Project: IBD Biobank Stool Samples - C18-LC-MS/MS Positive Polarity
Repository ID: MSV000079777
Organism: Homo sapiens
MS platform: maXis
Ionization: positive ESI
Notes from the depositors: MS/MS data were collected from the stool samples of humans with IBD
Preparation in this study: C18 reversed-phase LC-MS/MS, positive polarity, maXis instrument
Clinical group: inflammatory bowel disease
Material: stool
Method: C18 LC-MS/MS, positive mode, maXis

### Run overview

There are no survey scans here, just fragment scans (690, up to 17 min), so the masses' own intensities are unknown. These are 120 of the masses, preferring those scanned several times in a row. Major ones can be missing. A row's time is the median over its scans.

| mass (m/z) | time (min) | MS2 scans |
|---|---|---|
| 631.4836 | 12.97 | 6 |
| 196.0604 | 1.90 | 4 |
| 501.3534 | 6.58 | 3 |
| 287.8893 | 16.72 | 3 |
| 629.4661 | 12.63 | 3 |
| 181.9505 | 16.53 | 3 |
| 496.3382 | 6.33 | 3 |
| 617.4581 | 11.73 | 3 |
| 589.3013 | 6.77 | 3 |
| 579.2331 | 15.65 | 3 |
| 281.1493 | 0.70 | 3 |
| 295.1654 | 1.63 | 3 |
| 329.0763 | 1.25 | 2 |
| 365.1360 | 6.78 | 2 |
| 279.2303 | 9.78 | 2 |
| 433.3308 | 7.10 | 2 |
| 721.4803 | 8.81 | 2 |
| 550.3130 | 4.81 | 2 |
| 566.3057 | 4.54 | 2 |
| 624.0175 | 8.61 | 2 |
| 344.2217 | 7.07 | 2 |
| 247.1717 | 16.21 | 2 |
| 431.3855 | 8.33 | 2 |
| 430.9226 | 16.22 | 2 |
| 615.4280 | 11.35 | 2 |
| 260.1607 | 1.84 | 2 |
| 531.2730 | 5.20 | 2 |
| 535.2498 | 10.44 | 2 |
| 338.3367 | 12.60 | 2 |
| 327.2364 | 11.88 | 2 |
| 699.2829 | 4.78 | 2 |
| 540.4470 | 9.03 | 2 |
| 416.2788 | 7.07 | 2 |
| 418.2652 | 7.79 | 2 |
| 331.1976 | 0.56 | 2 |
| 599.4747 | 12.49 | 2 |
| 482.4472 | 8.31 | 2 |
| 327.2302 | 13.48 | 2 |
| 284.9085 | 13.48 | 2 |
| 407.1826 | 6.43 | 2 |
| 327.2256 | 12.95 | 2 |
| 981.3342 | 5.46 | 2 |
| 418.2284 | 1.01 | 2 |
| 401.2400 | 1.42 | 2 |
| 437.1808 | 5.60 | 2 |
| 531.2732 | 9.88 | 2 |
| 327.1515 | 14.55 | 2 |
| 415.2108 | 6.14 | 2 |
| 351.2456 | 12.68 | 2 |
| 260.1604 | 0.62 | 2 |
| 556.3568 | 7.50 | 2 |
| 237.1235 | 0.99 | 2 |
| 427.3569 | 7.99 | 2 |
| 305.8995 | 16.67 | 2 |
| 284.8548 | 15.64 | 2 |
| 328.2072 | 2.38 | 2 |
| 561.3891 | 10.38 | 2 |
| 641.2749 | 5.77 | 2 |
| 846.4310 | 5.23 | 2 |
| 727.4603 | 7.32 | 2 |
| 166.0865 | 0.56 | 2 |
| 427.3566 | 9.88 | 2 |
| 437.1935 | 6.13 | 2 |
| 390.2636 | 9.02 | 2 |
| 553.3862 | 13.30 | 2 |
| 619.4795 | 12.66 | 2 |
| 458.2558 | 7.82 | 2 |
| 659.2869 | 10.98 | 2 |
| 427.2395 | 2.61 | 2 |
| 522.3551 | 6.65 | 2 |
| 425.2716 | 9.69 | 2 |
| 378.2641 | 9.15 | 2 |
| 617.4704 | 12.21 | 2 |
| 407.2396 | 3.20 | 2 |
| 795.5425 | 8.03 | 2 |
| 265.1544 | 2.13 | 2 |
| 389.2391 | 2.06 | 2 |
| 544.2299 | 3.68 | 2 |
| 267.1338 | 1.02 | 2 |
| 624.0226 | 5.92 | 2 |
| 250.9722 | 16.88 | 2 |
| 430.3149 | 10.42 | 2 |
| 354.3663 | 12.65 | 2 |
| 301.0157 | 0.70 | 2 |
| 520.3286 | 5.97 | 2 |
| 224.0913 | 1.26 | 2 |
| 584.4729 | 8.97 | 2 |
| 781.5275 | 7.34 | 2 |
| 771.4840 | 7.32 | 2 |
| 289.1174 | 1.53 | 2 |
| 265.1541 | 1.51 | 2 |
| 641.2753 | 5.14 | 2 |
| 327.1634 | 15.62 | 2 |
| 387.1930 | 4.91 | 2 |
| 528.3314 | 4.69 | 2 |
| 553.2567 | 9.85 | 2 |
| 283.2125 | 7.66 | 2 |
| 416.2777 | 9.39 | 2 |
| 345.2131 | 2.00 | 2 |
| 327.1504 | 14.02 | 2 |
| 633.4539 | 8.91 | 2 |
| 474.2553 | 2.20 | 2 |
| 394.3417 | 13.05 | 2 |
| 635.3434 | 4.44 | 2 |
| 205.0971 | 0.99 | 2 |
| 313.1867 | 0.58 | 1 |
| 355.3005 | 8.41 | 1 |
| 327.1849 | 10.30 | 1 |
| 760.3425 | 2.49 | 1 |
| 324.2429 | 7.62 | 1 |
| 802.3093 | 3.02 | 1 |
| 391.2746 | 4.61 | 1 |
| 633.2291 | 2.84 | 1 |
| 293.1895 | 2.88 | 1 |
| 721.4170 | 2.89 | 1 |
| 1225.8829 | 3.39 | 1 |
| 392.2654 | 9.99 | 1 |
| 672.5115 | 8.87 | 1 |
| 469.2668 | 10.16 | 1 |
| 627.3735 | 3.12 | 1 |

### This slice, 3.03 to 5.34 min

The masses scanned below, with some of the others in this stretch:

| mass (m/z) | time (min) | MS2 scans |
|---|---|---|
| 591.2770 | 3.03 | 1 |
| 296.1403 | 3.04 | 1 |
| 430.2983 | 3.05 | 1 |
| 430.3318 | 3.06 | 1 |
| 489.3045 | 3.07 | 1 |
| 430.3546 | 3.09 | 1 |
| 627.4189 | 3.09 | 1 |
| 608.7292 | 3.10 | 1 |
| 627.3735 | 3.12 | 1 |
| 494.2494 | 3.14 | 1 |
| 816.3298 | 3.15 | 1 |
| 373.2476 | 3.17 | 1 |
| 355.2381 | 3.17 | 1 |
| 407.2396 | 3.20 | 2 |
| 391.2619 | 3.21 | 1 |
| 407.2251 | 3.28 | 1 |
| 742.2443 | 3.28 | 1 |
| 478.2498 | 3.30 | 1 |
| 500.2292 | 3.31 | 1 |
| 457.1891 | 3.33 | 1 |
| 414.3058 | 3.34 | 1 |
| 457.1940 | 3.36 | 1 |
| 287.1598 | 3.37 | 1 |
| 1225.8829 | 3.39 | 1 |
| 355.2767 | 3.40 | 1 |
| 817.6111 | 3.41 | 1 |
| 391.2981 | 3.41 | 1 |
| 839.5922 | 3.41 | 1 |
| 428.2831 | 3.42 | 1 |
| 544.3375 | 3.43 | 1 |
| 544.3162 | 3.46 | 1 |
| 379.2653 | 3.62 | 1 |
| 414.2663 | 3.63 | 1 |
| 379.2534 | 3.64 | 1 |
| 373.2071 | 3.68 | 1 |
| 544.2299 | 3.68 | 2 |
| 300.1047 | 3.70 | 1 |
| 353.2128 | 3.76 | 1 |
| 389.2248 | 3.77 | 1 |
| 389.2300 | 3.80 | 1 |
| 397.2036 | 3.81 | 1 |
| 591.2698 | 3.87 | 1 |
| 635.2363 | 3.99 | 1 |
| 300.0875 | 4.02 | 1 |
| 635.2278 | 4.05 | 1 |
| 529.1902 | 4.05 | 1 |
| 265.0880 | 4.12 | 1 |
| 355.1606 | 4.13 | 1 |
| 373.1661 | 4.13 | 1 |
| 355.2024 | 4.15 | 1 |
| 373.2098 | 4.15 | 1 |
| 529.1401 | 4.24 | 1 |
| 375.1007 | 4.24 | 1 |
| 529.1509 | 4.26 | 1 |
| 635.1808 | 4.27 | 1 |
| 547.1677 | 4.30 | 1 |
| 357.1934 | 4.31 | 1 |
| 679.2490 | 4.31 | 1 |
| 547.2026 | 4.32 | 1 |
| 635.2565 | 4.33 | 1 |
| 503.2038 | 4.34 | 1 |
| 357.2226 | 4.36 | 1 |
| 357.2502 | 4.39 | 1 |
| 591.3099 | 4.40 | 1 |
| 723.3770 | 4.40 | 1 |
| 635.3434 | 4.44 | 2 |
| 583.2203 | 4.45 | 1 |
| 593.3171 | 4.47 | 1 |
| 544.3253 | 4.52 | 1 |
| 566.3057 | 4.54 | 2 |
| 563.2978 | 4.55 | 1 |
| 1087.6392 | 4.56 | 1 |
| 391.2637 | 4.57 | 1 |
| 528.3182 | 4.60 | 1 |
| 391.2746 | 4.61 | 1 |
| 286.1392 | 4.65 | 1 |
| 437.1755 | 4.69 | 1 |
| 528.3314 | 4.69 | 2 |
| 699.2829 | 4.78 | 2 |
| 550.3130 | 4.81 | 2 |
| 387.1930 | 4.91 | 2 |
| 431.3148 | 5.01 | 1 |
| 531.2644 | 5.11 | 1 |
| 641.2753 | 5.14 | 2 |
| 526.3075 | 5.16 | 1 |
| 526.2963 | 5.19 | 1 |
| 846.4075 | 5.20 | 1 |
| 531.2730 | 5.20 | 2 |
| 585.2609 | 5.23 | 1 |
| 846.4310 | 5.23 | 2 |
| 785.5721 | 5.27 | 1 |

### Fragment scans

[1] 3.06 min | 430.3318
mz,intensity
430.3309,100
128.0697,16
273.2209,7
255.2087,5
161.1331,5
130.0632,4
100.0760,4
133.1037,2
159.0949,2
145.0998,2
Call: Ion formula C27H44NO3+; adduct and structure open.
Peaks: m/z 430.3309 precursor | m/z 273.2209 C19H29O+ | m/z 255.2087 C19H27+ | m/z 161.1331 C12H17+ | m/z 145.0998 C11H13+ | m/z 128.0697 C6H10NO2+ | m/z 100.0760 C5H10NO+

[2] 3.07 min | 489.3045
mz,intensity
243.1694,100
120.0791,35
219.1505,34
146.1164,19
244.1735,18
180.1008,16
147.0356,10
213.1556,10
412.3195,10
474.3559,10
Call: Ion formula probably C26H41N4O5+. This scan alone may not settle the call.
Peaks: m/z 243.1694 C12H23N2O3+ | m/z 180.1008 C10H14NO2+ | m/z 146.1164 C7H16NO2+

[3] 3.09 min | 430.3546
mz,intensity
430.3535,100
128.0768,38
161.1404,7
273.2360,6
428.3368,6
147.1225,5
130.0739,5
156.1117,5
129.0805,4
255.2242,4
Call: Low-mass fragments fit 161.1404 C6H17N4O+, 147.1225 C5H15N4O+.

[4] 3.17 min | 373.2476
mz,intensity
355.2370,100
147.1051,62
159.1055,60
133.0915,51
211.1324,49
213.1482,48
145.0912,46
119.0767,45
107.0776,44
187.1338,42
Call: Ion formula probably C22H33N2O3+. This ion alone may not settle the call.

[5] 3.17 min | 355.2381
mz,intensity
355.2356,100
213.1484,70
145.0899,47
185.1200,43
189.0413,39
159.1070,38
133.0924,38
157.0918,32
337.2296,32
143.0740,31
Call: Ion formula probably C22H31N2O2+. Some main peaks are unassigned, so the spectrum may be mixed.

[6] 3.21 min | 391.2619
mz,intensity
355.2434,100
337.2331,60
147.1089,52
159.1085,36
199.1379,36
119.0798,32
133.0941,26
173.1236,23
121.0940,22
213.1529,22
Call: Ion formula probably C27H35O2+. Some main peaks are unassigned, so the spectrum may be mixed.

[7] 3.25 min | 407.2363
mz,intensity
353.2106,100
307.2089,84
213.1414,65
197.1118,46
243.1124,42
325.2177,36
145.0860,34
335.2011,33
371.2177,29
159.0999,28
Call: Low-mass fragments fit 145.0860 C7H13O3+. Candidate ion formulas, none certain: C22H35N2O3S+ 0.09.

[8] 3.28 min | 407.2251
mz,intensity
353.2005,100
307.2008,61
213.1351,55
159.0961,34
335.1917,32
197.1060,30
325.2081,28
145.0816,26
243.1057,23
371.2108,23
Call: Unassigned.

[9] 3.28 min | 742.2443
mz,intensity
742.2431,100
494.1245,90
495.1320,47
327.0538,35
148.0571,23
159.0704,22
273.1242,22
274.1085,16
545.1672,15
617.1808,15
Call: Candidate ion formulas, none certain: C26H50NO19P2+ 0.30.

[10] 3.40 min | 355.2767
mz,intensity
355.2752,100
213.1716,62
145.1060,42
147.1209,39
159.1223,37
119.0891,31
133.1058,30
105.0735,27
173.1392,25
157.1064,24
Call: Low-mass fragments fit 159.1223 C6H15N4O+.

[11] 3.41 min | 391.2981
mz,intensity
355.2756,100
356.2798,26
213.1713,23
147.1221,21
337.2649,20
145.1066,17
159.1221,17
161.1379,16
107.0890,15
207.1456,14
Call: Mass differences fit 2 H2O to 355.2756, 3 H2O to 337.2649. Low-mass fragments fit 161.1379 C6H17N4O+.

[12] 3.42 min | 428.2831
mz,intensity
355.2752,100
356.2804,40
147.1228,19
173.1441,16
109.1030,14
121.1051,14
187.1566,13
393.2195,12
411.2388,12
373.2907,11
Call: Low-mass fragments fit 147.1228 C5H15N4O+.

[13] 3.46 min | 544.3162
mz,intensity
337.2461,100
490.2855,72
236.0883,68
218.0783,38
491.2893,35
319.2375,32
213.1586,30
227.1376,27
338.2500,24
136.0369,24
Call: Mass differences fit 3 H2O to 490.2855.

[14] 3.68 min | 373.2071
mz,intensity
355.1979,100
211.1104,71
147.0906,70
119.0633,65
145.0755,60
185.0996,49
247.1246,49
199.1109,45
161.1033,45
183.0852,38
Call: Ion formula probably C16H29N4O6+.
Peaks: m/z 355.1979 C16H27N4O5+ (H2O lost) | m/z 199.1109 C14H15O+ | m/z 183.0852 C6H15O6+ | m/z 161.1033 C5H13N4O2+ | m/z 147.0906 C9H11N2+ | m/z 145.0755 C9H9N2+

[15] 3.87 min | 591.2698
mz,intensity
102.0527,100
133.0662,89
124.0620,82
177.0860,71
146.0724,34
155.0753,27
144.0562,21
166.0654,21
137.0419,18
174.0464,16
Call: Unknown.

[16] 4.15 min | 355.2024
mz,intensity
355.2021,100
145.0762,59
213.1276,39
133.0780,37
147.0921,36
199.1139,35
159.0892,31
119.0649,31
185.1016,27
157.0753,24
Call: Ion formula probably C21H27N2O3+.

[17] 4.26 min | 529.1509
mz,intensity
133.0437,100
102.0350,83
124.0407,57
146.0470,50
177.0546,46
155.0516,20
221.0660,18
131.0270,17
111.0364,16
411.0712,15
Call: Not annotated.

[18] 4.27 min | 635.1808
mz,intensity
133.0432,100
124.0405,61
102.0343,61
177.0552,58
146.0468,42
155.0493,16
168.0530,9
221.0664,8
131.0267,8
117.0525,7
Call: Low-mass fragments fit 102.0343 C7H4N+.

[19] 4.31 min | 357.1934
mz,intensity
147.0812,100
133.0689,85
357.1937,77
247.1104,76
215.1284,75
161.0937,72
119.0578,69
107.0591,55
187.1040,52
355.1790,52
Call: Unassigned.

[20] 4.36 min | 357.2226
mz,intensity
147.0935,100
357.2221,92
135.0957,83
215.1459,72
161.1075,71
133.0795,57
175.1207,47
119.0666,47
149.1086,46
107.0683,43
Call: No confident match or formula.

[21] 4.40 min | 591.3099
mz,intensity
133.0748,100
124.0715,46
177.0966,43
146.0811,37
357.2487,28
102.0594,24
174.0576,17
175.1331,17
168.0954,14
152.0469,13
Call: Low-mass fragments fit 146.0811 C6H12NO3+.

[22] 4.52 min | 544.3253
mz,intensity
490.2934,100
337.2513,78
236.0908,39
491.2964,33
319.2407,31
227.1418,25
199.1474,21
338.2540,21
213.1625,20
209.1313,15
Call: Ion formula C31H46NO7+; adduct and structure open. Likely class: Steroids and steroid derivatives.
Peaks: m/z 490.2934 C31H40NO4+ (3 H2O lost) | m/z 337.2513 C24H33O+ | m/z 319.2407 C24H31+ | m/z 236.0908 C12H14NO4+ | m/z 227.1418 C16H19O+ | m/z 213.1625 C16H21+ | m/z 209.1313 C16H17+ | m/z 199.1474 C15H19+

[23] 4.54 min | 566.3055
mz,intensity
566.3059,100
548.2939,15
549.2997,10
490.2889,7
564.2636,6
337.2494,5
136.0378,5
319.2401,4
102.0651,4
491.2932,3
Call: C31H45NNaO7+; most likely C31H45NO7 as [M+Na]+. No structure assigned. Likely class: Steroids and steroid derivatives. This ion alone may not settle the call.
Peaks: m/z 566.3059 precursor | m/z 548.2939 C31H43NNaO6+ (H2O lost) | m/z 490.2889 C29H41NNaO4+ (C2H4O3 lost) | m/z 136.0378 C7H6NO2+

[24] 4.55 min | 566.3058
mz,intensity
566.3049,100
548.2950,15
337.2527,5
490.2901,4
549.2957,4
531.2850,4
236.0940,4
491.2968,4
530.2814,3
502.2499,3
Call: C31H45NNaO7+; most likely C31H45NO7 as [M+Na]+. No structure assigned. Likely class: Steroids and steroid derivatives. This ion alone may not settle the call.
Peaks: m/z 566.3049 precursor | m/z 548.2950 C31H43NNaO6+ (H2O lost) | m/z 337.2527 C24H33O+

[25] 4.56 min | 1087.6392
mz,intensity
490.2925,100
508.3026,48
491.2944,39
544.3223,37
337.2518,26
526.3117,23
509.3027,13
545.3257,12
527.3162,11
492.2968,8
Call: Elutes with scan 23, and the two masses fit one molecule, C31H45NO7, as [M+Na]+ there and [2M+H]+ here. So this ion is probably C62H91N2O14+.
Possible structures for C31H45NO7 [2M+H]+ (probability): CC(CCC(=O)Nc1ccc(O)c(C(=O)O)c1)C1CCC2C3C(O)CC4CC(O)CCC4(C)C3CC(O)C12C (in silico): 18% | not listed: 82%
Peaks: m/z 508.3026 C31H42NO5+ | m/z 490.2925 C31H40NO4+ | m/z 337.2518 C24H33O+

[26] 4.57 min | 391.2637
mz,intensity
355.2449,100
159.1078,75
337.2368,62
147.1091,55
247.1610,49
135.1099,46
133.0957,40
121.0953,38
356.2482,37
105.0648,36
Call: Low-mass fragments fit 133.0957 C5H13N2O2+, 105.0648 C3H9N2O2+.

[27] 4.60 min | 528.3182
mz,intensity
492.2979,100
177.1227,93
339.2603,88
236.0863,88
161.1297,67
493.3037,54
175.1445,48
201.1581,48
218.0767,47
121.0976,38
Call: Mass differences fit 2 H2O to 492.2979.

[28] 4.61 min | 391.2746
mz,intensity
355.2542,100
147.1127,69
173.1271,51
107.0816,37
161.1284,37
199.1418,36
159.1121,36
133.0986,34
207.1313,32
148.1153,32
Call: Mass differences fit 2 H2O to 355.2542.

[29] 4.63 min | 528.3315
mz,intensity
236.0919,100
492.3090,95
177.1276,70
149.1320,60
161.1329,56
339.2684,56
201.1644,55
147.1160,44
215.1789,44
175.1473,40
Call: Tentatively CC(CCC(=O)Nc1ccc(O)c(C(=O)O)c1)C1CCC2C3C(O)CC4CC(O)CCC4(C)C3CCC12C or a related isomer (C31H45NO6, [M+H]+). Likely class: Steroids and steroid derivatives.
Possible structures for C31H45NO6 [M+H]+ (probability): CC(CCC(=O)Nc1ccc(O)c(C(=O)O)c1)C1CCC2C3C(O)CC4CC(O)CCC4(C)C3CCC12C: 38% | not listed: 62%
Peaks: m/z 492.3090 C31H42NO4+ (2 H2O lost) | m/z 339.2684 C24H35O+ | m/z 236.0919 C12H14NO4+ | m/z 215.1789 C16H23+ | m/z 201.1644 C15H21+ | m/z 177.1276 C12H17O+ | m/z 175.1473 C13H19+ | m/z 161.1329 C12H17+ | m/z 149.1320 C11H17+ | m/z 147.1160 C11H15+

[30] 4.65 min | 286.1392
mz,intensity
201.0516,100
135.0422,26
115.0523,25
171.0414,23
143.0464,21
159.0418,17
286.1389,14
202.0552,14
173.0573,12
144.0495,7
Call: Candidate ion formulas, none certain: C12H20N3O5+ 0.10.

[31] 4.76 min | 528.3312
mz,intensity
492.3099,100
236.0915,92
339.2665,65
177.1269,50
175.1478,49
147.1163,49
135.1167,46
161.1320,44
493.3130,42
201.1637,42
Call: Tentatively CC(CCC(=O)Nc1ccc(O)c(C(=O)O)c1)C1CCC2C3C(O)CC4CC(O)CCC4(C)C3CCC12C or a related isomer (C31H45NO6, [M+H]+). Likely class: Steroids and steroid derivatives.
Possible structures for C31H45NO6 [M+H]+ (probability): CC(CCC(=O)Nc1ccc(O)c(C(=O)O)c1)C1CCC2C3C(O)CC4CC(O)CCC4(C)C3CCC12C: 38% | not listed: 62%
Peaks: m/z 492.3099 C31H42NO4+ (2 H2O lost) | m/z 339.2665 C24H35O+ | m/z 236.0915 C12H14NO4+ | m/z 201.1637 C15H21+ | m/z 177.1269 C12H17O+ | m/z 175.1478 C13H19+ | m/z 161.1320 C12H17+ | m/z 147.1163 C11H15+ | m/z 135.1167 C10H15+

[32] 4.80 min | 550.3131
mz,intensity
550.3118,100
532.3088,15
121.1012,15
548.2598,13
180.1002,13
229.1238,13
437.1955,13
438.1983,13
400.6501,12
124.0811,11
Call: Ion formula probably C31H45NNaO6+. This ion alone may not settle the call.

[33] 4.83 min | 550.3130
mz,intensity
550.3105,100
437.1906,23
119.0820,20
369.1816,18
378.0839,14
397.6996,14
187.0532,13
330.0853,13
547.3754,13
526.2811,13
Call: Ion formula probably C31H45NNaO6+. This ion alone may not settle the call.

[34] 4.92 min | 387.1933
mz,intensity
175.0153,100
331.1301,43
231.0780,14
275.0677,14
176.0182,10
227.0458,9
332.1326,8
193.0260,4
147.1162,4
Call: Ion formula probably C19H32O6P+.
Possible structures for C19H31O6P [M+H]+ (probability): CC(C)(C)c1ccc(OP2(=O)OCC(CO)(CO)CO2)c(C(C)(C)C)c1 (in silico): 18% | not listed: 82%
Peaks: m/z 331.1301 C15H24O6P+ (C4H8 lost) | m/z 275.0677 C11H16O6P+ | m/z 231.0780 C10H16O4P+ | m/z 227.0458 C10H12O4P+ | m/z 175.0153 C6H8O4P+

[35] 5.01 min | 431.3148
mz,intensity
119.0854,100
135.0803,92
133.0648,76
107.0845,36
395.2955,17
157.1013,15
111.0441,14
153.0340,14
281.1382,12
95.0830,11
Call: Ion formula C27H43O4+; adduct and structure open.
Peaks: m/z 395.2955 C27H39O2+ (2 H2O lost) | m/z 157.1013 C12H13+ | m/z 135.0803 C9H11O+ | m/z 133.0648 C9H9O+ | m/z 119.0854 C9H11+ | m/z 111.0441 C6H7O2+ | m/z 107.0845 C8H11+

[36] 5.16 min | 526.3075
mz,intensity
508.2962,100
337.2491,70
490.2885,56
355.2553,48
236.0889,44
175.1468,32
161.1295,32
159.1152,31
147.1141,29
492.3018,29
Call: Mass differences fit H2O to 508.2962, 2 H2O to 490.2885.

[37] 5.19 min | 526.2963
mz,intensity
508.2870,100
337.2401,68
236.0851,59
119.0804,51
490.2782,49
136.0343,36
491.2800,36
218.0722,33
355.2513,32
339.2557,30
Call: Mass differences fit H2O to 508.2870. Low-mass fragments fit 119.0804 C4H11N2O2+.

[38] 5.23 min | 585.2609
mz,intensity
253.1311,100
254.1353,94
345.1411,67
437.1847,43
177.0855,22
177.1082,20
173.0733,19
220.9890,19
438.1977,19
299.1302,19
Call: No annotation.

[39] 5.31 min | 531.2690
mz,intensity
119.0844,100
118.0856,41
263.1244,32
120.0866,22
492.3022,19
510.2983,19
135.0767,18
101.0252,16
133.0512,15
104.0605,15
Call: Low-mass fragments fit 118.0856 C5H12NO2+.

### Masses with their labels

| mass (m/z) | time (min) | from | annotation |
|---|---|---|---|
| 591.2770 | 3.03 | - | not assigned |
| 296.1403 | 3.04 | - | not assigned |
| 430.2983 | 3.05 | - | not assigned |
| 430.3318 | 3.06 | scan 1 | C27H44NO3+ |
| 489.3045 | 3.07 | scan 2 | tentatively C26H41N4O5+ |
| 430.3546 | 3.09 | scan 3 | not assigned |
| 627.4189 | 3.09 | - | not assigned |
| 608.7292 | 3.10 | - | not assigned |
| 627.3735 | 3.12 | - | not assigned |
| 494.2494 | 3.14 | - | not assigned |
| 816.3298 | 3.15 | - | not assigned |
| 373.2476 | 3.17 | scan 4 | tentatively C22H33N2O3+ |
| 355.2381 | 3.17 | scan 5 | tentatively C22H31N2O2+ (the spectrum may be mixed) |
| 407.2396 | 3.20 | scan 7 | not assigned |
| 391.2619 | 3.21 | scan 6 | tentatively C27H35O2+ (the spectrum may be mixed) |
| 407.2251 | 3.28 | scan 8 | not assigned |
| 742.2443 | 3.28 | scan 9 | not assigned |
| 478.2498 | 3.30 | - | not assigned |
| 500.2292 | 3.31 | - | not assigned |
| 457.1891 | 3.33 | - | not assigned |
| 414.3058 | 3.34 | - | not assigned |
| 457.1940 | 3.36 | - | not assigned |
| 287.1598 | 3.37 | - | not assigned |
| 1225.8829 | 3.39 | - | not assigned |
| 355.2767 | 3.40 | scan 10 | not assigned |
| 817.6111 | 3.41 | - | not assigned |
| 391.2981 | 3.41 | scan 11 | not assigned |
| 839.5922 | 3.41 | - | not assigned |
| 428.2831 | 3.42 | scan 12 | not assigned |
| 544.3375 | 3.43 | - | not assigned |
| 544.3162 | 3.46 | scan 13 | not assigned |
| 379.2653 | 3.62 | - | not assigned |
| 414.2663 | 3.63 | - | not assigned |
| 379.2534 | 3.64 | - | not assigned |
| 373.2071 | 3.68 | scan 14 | tentatively C16H29N4O6+ |
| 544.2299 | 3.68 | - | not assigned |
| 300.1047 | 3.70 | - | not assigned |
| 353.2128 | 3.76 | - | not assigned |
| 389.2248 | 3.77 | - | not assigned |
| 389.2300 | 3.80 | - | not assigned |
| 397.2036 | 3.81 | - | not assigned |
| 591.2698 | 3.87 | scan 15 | not assigned |
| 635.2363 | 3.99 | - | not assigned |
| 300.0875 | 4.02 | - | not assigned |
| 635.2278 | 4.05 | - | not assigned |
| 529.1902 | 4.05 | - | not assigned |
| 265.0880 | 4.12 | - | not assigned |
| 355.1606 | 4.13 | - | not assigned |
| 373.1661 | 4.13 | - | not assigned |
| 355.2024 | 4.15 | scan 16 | tentatively C21H27N2O3+ |
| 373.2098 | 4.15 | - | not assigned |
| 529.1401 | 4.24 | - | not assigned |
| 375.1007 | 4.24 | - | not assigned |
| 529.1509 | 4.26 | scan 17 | not assigned |
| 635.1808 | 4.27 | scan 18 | not assigned |
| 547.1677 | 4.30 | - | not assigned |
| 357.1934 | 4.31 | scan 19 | not assigned |
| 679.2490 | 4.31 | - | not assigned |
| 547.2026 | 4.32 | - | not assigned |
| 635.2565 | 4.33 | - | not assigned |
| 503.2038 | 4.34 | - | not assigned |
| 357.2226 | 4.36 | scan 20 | not assigned |
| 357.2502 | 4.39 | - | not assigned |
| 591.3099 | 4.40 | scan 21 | not assigned |
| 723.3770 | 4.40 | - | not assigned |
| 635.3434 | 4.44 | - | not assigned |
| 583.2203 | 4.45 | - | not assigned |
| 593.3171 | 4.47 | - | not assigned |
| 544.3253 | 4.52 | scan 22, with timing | probably [M+H]+ of the molecule that gives 566.3057 (C31H45NO7) |
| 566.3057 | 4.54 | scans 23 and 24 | probably C31H45NO7 [M+Na]+ |
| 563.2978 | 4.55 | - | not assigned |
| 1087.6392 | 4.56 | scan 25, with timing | probably [2M+H]+ of the molecule that gives 566.3057 (C31H45NO7) |
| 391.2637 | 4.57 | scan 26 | not assigned |
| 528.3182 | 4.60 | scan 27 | not assigned |
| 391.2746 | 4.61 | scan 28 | not assigned |
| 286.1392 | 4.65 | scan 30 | not assigned |
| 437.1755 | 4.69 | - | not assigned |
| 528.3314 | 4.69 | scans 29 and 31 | tentatively CC(CCC(=O)Nc1ccc(O)c(C(=O)O)c1)C1CCC2C3C(O)CC4CC(O)CCC4(C)C3CCC12C or an isomer, C31H45NO6 [M+H]+ |
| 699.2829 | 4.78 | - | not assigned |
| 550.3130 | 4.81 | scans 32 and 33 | tentatively C31H45NNaO6+ |
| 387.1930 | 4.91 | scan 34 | tentatively C19H32O6P+ |
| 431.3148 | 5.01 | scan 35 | C27H43O4+ |
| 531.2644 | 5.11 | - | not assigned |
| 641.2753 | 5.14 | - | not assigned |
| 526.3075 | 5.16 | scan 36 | not assigned |
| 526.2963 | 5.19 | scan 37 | not assigned |
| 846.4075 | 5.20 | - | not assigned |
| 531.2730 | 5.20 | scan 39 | not assigned |
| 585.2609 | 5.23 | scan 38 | not assigned |
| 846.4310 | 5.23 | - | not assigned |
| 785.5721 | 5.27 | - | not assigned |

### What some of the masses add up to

- At 4.54 min, 3 masses probably come from one molecule, C31H45NO7: 566.3057 [M+Na]+, 544.3253 [M+H]+ and 1087.6392 [2M+H]+.